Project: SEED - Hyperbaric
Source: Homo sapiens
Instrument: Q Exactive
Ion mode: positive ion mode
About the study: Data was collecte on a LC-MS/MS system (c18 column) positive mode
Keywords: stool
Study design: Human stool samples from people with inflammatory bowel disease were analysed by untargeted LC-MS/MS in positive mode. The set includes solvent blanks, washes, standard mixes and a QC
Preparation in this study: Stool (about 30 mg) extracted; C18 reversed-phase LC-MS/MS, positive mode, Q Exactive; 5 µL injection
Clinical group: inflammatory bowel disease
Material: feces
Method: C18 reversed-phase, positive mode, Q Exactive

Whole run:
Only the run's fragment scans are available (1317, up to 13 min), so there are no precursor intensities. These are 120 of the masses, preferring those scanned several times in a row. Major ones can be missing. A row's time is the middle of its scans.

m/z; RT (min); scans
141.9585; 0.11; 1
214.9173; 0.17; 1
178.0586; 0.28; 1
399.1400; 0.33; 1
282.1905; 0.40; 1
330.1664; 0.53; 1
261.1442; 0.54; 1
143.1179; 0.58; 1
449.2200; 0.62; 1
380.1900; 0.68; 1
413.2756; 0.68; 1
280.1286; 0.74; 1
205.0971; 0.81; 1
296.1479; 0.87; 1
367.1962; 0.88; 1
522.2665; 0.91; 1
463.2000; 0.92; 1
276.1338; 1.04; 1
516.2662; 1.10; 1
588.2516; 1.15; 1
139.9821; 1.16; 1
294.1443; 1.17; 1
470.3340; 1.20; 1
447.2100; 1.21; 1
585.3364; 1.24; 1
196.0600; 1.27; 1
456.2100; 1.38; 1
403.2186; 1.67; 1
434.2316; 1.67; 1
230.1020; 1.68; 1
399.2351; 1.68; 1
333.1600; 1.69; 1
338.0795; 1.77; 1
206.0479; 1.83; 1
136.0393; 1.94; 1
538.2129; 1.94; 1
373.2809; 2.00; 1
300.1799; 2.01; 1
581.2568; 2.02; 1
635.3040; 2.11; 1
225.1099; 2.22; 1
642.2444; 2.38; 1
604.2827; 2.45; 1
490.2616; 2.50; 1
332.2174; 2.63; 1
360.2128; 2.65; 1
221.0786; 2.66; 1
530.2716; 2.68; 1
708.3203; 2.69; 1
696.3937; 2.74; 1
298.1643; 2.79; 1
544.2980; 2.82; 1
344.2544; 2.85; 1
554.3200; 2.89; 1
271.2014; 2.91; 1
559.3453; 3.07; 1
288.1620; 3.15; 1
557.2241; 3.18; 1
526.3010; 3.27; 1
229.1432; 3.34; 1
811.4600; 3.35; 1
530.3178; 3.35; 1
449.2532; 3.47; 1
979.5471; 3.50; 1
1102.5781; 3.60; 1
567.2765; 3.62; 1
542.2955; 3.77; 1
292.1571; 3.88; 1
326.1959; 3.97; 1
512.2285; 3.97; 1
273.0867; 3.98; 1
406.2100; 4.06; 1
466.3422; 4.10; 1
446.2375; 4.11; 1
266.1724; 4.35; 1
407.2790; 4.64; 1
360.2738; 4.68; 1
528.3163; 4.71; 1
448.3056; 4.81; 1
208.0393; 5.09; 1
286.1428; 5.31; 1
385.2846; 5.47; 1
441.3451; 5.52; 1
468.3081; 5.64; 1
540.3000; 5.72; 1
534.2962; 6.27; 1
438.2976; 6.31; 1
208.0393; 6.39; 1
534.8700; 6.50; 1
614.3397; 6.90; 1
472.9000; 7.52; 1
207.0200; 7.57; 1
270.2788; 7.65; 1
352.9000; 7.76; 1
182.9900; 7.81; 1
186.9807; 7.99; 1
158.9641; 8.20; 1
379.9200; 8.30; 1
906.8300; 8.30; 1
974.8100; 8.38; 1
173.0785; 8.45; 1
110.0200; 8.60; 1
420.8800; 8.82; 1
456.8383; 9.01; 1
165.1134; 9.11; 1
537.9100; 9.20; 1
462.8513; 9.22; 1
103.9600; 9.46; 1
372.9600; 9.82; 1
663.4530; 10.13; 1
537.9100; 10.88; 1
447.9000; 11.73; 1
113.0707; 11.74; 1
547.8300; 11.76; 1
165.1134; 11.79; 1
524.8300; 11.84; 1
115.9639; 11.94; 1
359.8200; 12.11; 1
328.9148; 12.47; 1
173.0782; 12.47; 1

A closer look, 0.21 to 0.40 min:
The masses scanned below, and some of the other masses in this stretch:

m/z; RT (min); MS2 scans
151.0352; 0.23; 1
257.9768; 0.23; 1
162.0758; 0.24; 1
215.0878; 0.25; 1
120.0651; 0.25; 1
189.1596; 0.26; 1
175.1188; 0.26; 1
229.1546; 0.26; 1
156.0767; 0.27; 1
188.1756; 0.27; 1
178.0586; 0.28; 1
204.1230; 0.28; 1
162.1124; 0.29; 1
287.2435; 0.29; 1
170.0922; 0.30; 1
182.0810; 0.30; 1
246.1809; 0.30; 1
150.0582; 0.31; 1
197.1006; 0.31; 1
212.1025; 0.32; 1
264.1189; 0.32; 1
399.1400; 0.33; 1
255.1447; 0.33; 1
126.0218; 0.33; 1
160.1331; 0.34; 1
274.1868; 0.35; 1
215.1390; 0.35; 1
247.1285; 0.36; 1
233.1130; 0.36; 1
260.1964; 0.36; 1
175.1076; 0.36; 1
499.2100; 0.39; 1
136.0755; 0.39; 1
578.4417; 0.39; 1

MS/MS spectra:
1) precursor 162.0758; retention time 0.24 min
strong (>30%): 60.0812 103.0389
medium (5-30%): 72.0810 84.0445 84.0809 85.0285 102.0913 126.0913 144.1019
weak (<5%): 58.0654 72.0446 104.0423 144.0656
The ion is C6H12NO4+. Estimated probability 1.00.
Peak formulas, by exact mass:
103.0389 = C4H7O3+ loss of C2H5NO
85.0285 = C4H5O2+ loss of C2H7NO2
84.0809 = C5H10N+ loss of CH2O4
84.0445 = C4H6NO+ loss of C2H6O3
72.0810 = C4H10N+ loss of C2H2O4
60.0812 = C3H10N+

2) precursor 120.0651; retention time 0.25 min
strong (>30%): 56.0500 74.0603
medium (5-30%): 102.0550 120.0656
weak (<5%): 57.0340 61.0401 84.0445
C4H10NO3+; most likely C4H9NO3 as [M+H]+. No structure assigned. Estimated probability 1.00.
Chance of each structure for C4H9NO3 [M+H]+:
threonine, CC(O)C(N)C(=O)O (0.16)
other (0.84)
Peak formulas, by exact mass:
120.0656 = C4H10NO3+ (precursor)
102.0550 = C4H8NO2+ loss of H2O
84.0445 = C4H6NO+ loss of 2 H2O
74.0603 = C3H8NO+ loss of CH2O2
56.0500 = C3H6N+ loss of CH2O2 + H2O

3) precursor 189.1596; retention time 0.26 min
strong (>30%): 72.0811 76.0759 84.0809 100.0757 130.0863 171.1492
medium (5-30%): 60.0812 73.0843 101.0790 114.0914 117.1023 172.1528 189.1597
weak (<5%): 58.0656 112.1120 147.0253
The ion is C9H21N2O2+. Estimated probability 1.00.
Peak formulas, by exact mass:
189.1597 = C9H21N2O2+ (precursor)
171.1492 = C9H19N2O+ loss of H2O
130.0863 = C6H12NO2+ loss of C3H9N
117.1023 = C5H13N2O+ loss of C4H8O
114.0914 = C6H12NO+ loss of C3H9NO
100.0757 = C5H10NO+ loss of C4H11NO
84.0809 = C5H10N+
76.0759 = C3H10NO+
72.0811 = C4H10N+
60.0812 = C3H10N+
58.0656 = C3H8N+

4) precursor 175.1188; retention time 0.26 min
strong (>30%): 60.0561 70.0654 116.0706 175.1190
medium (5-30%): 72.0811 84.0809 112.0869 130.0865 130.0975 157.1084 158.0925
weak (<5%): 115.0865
Arginine, C6H14N4O2, [M+H]+, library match (level 2). SMILES N=C(N)NCCCC(N)C(=O)O A positional isomer or stereoisomer could give the same spectrum.
Peak formulas, by exact mass:
175.1190 = C6H15N4O2+ (precursor)
158.0925 = C6H12N3O2+ loss of NH3
157.1084 = C6H13N4O+ loss of H2O
130.0975 = C5H12N3O+ loss of CH3NO
116.0706 = C5H10NO2+ loss of CH5N3
115.0865 = C5H11N2O+ loss of CH4N2O
112.0869 = C5H10N3+ loss of CH5NO2
72.0811 = C4H10N+
70.0654 = C4H8N+

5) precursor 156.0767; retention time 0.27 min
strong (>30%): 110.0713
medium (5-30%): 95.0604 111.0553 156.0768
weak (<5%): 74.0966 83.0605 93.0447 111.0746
The ion is C6H10N3O2+. Possibly formed in the source. Estimated probability 1.00.
Peak formulas, by exact mass:
156.0768 = C6H10N3O2+ (precursor)
111.0553 = C5H7N2O+ loss of CH3NO
110.0713 = C5H8N3+ loss of CH2O2
95.0604 = C5H7N2+ loss of CH3NO2

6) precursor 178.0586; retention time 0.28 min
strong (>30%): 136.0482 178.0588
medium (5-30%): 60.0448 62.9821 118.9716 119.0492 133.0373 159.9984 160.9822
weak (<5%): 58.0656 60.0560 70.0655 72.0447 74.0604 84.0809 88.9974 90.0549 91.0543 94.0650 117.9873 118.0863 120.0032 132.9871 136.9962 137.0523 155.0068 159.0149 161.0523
Likely histidine, NC(Cc1c[nH]cn1)C(=O)O (C6H9N3O2, [M+Na]+). Estimated probability 0.73. Likely class: Carboxylic acids and derivatives.
Chance of each structure for C6H9N3O2 [M+Na]+:
histidine, NC(Cc1c[nH]cn1)C(=O)O (0.73)
NC(Cc1cn2n1C2)C(=O)O (0.03)
other (0.24)
Peak formulas, by exact mass:
178.0588 = C6H9N3NaO2+ (precursor)
136.0482 = C4H7N3NaO+ loss of C2H2O
133.0373 = C5H6N2NaO+ loss of CH3NO
94.0650 = C6H8N+ loss of HN2NaO2
90.0549 = C3H8NO2+ loss of C3HN2Na
74.0604 = C3H8NO+
72.0447 = C3H6NO+
70.0655 = C4H8N+
60.0448 = C2H6NO+
58.0656 = C3H8N+

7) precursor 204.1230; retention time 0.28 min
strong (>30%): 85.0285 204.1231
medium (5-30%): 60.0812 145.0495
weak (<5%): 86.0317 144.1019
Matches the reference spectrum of Acetylcarnitine. Formula C9H18NO4, ion [M]+, structure CC(=O)OC(CC(=O)O)C[N+](C)(C)C. A positional isomer or stereoisomer could give the same spectrum.
Peak formulas, by exact mass:
204.1231 = C9H18NO4+ (precursor)
145.0495 = C6H9O4+ loss of C3H9N
144.1019 = C7H14NO2+ loss of C2H4O2
85.0285 = C4H5O2+ acylcarnitine marker
60.0812 = C3H10N+ protonated trimethylamine

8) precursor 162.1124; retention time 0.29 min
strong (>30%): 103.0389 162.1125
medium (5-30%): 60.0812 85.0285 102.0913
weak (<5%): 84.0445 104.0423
The ion is C7H16NO3+. Estimated probability 1.00.
Peak formulas, by exact mass:
162.1125 = C7H16NO3+ (precursor)
103.0389 = C4H7O3+ loss of C3H9N
102.0913 = C5H12NO+ loss of C2H4O2
85.0285 = C4H5O2+
60.0812 = C3H10N+

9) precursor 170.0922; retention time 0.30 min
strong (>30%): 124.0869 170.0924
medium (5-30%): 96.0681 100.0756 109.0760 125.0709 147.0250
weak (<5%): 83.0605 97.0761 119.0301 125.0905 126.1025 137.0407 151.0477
The ion is C7H12N3O2+. Estimated probability 1.00. Likely class: Carboxylic acids and derivatives.
Peak formulas, by exact mass:
170.0924 = C7H12N3O2+ (precursor)
126.1025 = C6H12N3+ loss of CO2
125.0709 = C6H9N2O+ loss of CH3NO
124.0869 = C6H10N3+ loss of CH2O2
109.0760 = C6H9N2+ loss of CH3NO2
100.0756 = C5H10NO+ loss of C2H2N2O
97.0761 = C5H9N2+ loss of C2H3NO2
83.0605 = C4H7N2+ loss of C3H5NO2

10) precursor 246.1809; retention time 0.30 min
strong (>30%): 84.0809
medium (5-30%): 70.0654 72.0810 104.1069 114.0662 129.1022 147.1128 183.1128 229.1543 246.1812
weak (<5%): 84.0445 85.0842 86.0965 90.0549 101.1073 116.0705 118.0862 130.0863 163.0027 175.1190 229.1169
C11H24N3O3+; most likely C11H23N3O3 as [M+H]+. No structure assigned. Estimated probability 0.94. Likely class: Carboxylic acids and derivatives.
Peak formulas, by exact mass:
246.1812 = C11H24N3O3+ (precursor)
229.1543 = C11H21N2O3+ loss of NH3
183.1128 = C9H15N2O2+
147.1128 = C6H15N2O2+ loss of C5H9NO
130.0863 = C6H12NO2+
129.1022 = C6H13N2O+
114.0662 = C4H8N3O+
104.1069 = C5H14NO+
101.1073 = C5H13N2+
84.0809 = C5H10N+
72.0810 = C4H10N+
70.0654 = C4H8N+

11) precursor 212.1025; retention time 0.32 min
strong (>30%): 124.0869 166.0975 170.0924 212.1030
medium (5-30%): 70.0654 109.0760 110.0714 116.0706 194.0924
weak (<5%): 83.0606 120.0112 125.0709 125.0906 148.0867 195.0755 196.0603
C9H14N3O3+; most likely C9H13N3O3 as [M+H]+. No structure assigned. Estimated probability 0.99. Likely class: Carboxylic acids and derivatives.
Chance of each structure for C9H13N3O3 [M+H]+:
N-Acetyl-1-methyl-histidine, CC(=O)NC(Cc1cn(C)cn1)C(=O)O (0.07)
N-Acetyl-3-methylhistidine, CC(=O)NC(Cc1cncn1C)C(=O)O (0.05)
other (0.88)
Peak formulas, by exact mass:
212.1030 = C9H14N3O3+ (precursor)
194.0924 = C9H12N3O2+ loss of H2O
170.0924 = C7H12N3O2+ loss of C2H2O
166.0975 = C8H12N3O+ loss of CH2O2
124.0869 = C6H10N3+ loss of C3H4O3
116.0706 = C5H10NO2+ loss of C4H4N2O
110.0714 = C5H8N3+
109.0760 = C6H9N2+
70.0654 = C4H8N+

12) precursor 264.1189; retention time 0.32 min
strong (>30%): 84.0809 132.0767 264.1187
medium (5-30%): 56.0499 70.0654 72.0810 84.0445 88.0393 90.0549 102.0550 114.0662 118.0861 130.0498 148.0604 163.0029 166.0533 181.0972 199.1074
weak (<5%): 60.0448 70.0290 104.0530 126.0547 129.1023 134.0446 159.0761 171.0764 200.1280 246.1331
Ion formula probably C9H18N3O6+. Estimated probability 0.70. Likely class: Carboxylic acids and derivatives.
Chance of each structure for C9H17N3O6 [M+H]+:
Creatine riboside, CN(CC(=O)O)C(N)=NC1OC(CO)C(O)C1O (0.11)
other (0.89)
Peak formulas, by exact mass:
264.1187 = C9H18N3O6+ (precursor)
171.0764 = C7H11N2O3+ loss of C2H7NO3
159.0761 = C6H11N2O3+
148.0604 = C5H10NO4+
134.0446 = C4H8NO4+
132.0767 = C4H10N3O2+
130.0498 = C5H8NO3+
118.0861 = C5H12NO2+
114.0662 = C4H8N3O+
102.0550 = C4H8NO2+
90.0549 = C3H8NO2+
88.0393 = C3H6NO2+
84.0809 = C5H10N+
84.0445 = C4H6NO+
72.0810 = C4H10N+
70.0654 = C4H8N+
70.0290 = C3H4NO+
60.0448 = C2H6NO+
56.0499 = C3H6N+

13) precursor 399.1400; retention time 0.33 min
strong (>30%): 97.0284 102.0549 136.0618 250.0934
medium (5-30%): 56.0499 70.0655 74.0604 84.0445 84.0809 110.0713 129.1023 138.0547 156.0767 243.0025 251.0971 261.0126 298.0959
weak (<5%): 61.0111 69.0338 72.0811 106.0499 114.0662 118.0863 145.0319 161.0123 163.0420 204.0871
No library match. No confident formula. Fragments with one fitting formula: 156.0767 C6H10N3O2+, 138.0547 C7H8NO2+, 136.0618 C5H6N5+, 129.1023 C6H13N2O+, 110.0713 C5H8N3+, 102.0549 C4H8NO2+, 97.0284 C5H5O2+, 84.0809 C5H10N+, 84.0445 C4H6NO+, 74.0604 C3H8NO+, 70.0655 C4H8N+, 56.0499 C3H6N+. Commonly read as 136.0618 (protonated adenine), 110.0713 (histidine immonium), though other structures fit.

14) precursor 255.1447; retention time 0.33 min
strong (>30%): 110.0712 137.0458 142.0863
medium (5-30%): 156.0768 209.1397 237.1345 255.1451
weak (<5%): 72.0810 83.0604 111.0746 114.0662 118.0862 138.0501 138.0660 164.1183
The ion is C11H19N4O3+. Estimated probability 1.00. Likely class: Carboxylic acids and derivatives.
Peak formulas, by exact mass:
255.1451 = C11H19N4O3+ (precursor)
237.1345 = C11H17N4O2+ loss of H2O
209.1397 = C10H17N4O+ loss of CH2O2
164.1183 = C9H14N3+ loss of C2H5NO3
156.0768 = C6H10N3O2+ loss of C5H9NO
142.0863 = C7H12NO2+
138.0660 = C6H8N3O+
137.0458 = C5H5N4O+
118.0862 = C5H12NO2+
110.0712 = C5H8N3+
72.0810 = C4H10N+

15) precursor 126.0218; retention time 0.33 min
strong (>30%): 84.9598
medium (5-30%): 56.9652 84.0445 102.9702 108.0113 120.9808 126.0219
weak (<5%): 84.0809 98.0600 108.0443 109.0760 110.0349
The ion is C2H8NO3S+. Much of the strong signal is not assigned to this ion.

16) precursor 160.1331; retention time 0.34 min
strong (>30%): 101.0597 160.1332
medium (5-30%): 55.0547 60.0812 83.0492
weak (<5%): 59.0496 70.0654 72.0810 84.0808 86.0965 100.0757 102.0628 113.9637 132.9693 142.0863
The ion is C8H18NO2+. Estimated probability 1.00. Likely class: Carboxylic acids and derivatives.
Peak formulas, by exact mass:
160.1332 = C8H18NO2+ (precursor)
101.0597 = C5H9O2+ loss of C3H9N
86.0965 = C5H12N+ loss of C3H6O2
84.0808 = C5H10N+ loss of C3H8O2
83.0492 = C5H7O+
72.0810 = C4H10N+ loss of C4H8O2
60.0812 = C3H10N+
55.0547 = C4H7+

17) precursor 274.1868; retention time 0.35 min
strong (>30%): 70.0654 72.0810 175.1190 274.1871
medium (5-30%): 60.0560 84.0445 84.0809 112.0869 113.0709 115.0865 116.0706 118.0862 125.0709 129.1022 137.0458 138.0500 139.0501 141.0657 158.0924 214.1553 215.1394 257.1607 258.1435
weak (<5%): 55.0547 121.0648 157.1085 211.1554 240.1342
C11H24N5O3+; most likely C11H23N5O3 as [M+H]+. No structure assigned. Estimated probability 0.94.
Chance of each structure for C11H23N5O3 [M+H]+:
Arg-Val, CC(C)C(NC(=O)C(N)CCCNC(=N)N)C(=O)O (0.06)
Valylarginine, CC(C)C(N)C(=O)NC(CCCNC(=N)N)C(=O)O (0.04)
other (0.90)
Peak formulas, by exact mass:
274.1871 = C11H24N5O3+ (precursor)
257.1607 = C11H21N4O3+ loss of NH3
215.1394 = C10H19N2O3+ loss of CH5N3
214.1553 = C10H20N3O2+ loss of CH4N2O
211.1554 = C10H19N4O+ loss of CH5NO2
175.1190 = C6H15N4O2+ loss of C5H9NO
158.0924 = C6H12N3O2+
157.1085 = C6H13N4O+
141.0657 = C6H9N2O2+
137.0458 = C5H5N4O+
129.1022 = C6H13N2O+
125.0709 = C6H9N2O+
121.0648 = C8H9O+
118.0862 = C5H12NO2+
116.0706 = C5H10NO2+
115.0865 = C5H11N2O+
113.0709 = C5H9N2O+
112.0869 = C5H10N3+
84.0809 = C5H10N+
84.0445 = C4H6NO+
72.0810 = C4H10N+
70.0654 = C4H8N+
55.0547 = C4H7+

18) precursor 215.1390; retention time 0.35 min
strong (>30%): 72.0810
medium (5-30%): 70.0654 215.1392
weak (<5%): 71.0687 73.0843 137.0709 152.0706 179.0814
C10H19N2O3+; most likely C10H18N2O3 as [M+H]+. No structure assigned. Estimated probability 0.97. Likely class: Carboxylic acids and derivatives.
Chance of each structure for C10H18N2O3 [M+H]+:
1-[2-(propylamino)acetyl]pyrrolidine-2-carboxylic acid, CCCNCC(=O)N1CCCC1C(=O)O (0.07)
Valylproline, CC(C)C(N)C(=O)N1CCCC1C(=O)O (0.05)
1-[2-(propan-2-ylamino)acetyl]pyrrolidine-2-carboxylic acid, CC(C)NCC(=O)N1CCCC1C(=O)O (0.04)
other (0.84)
Peak formulas, by exact mass:
215.1392 = C10H19N2O3+ (precursor)
72.0810 = C4H10N+
70.0654 = C4H8N+

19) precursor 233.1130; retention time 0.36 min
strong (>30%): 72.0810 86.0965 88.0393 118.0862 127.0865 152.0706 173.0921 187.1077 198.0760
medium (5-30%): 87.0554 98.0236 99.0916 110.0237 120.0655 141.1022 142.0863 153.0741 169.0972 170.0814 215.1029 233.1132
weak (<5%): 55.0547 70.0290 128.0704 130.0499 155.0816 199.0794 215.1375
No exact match. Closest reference: aspartylleucine, CC(C)CC(NC(=O)C(N)CC(=O)O)C(=O)O ([M+H]+ 247.1288), shifted by -14.0157 (-CH2). So [M+H]+ of C9H16N2O5. Probably one CH2 fewer (demethylated form or lower homolog); the site is not known. The link is tentative.
Peak formulas, by exact mass:
233.1132 = C9H17N2O5+ (precursor)
215.1029 = C9H15N2O4+ loss of H2O
198.0760 = C9H12NO4+ loss of H2O + NH3
187.1077 = C8H15N2O3+ loss of CH2O2
173.0921 = C7H13N2O3+ loss of C2H4O2
170.0814 = C8H12NO3+ loss of CH5NO2
169.0972 = C8H13N2O2+ loss of CH2O2 + H2O
155.0816 = C7H11N2O2+ loss of C2H6O3
152.0706 = C8H10NO2+
142.0863 = C7H12NO2+ loss of C2H5NO3
141.1022 = C7H13N2O+ loss of C2H4O4
127.0865 = C6H11N2O+
118.0862 = C5H12NO2+
110.0237 = C5H4NO2+
99.0916 = C5H11N2+
98.0236 = C4H4NO2+
88.0393 = C3H6NO2+
87.0554 = C3H7N2O+
86.0965 = C5H12N+
72.0810 = C4H10N+
70.0290 = C3H4NO+
55.0547 = C4H7+

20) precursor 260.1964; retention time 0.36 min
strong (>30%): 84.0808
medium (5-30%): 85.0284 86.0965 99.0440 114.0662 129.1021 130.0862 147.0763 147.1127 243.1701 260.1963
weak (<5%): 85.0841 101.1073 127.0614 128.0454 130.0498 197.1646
The ion is C12H26N3O3+. Estimated probability 1.00. Likely class: Carboxylic acids and derivatives.
Peak formulas, by exact mass:
260.1963 = C12H26N3O3+ (precursor)
243.1701 = C12H23N2O3+ loss of NH3
147.1127 = C6H15N2O2+
147.0763 = C5H11N2O3+
130.0862 = C6H12NO2+
130.0498 = C5H8NO3+
129.1021 = C6H13N2O+
114.0662 = C4H8N3O+
101.1073 = C5H13N2+
99.0440 = C5H7O2+
86.0965 = C5H12N+
85.0284 = C4H5O2+
84.0808 = C5H10N+

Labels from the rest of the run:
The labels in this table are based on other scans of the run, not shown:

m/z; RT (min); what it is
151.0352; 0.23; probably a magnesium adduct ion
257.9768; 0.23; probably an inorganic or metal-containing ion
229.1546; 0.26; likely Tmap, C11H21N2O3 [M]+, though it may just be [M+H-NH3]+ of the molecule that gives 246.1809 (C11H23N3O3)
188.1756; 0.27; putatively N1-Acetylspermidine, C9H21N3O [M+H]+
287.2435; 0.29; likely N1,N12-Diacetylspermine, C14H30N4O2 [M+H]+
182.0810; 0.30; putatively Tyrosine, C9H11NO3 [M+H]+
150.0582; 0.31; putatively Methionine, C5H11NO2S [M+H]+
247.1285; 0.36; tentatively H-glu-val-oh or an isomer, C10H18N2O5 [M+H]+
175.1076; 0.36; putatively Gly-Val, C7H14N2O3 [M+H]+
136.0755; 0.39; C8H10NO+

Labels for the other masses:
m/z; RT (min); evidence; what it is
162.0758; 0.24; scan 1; C6H12NO4+
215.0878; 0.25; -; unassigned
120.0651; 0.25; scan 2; probably C4H9NO3 [M+H]+
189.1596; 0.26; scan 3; C9H21N2O2+
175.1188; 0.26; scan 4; putatively Arginine, C6H14N4O2 [M+H]+
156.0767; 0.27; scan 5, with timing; probably [M+H]+ of the molecule that gives 178.0586 (likely histidine)
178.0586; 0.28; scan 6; likely histidine, C6H9N3O2 [M+Na]+
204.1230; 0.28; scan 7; putatively Acetylcarnitine, C9H18NO4 [M]+
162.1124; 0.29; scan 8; C7H16NO3+
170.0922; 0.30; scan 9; C7H12N3O2+
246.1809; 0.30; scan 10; probably C11H23N3O3 [M+H]+
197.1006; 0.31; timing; probably [M+Na]+ of the molecule that gives 175.1188 (putatively Arginine)
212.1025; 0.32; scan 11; probably C9H13N3O3 [M+H]+
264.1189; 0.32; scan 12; tentatively C9H18N3O6+
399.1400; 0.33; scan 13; unassigned
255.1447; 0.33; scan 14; C11H19N4O3+
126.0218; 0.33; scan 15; probably C2H8NO3S+ (the spectrum may be mixed)
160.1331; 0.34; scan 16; C8H18NO2+
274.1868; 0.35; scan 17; probably C11H23N5O3 [M+H]+
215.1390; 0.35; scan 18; probably C10H18N2O3 [M+H]+
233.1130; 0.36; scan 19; probably C9H16N2O5 [M+H]+
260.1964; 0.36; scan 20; C12H26N3O3+
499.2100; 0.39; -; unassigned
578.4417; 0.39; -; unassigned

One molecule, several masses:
- At 0.26 min, 2 masses probably come from one molecule, putatively Arginine (C6H14N4O2): 175.1188 [M+H]+ and 197.1006 [M+Na]+.
- At 0.28 min, 2 masses probably come from one molecule, likely histidine (C6H9N3O2): 178.0586 [M+Na]+ and 156.0767 [M+H]+.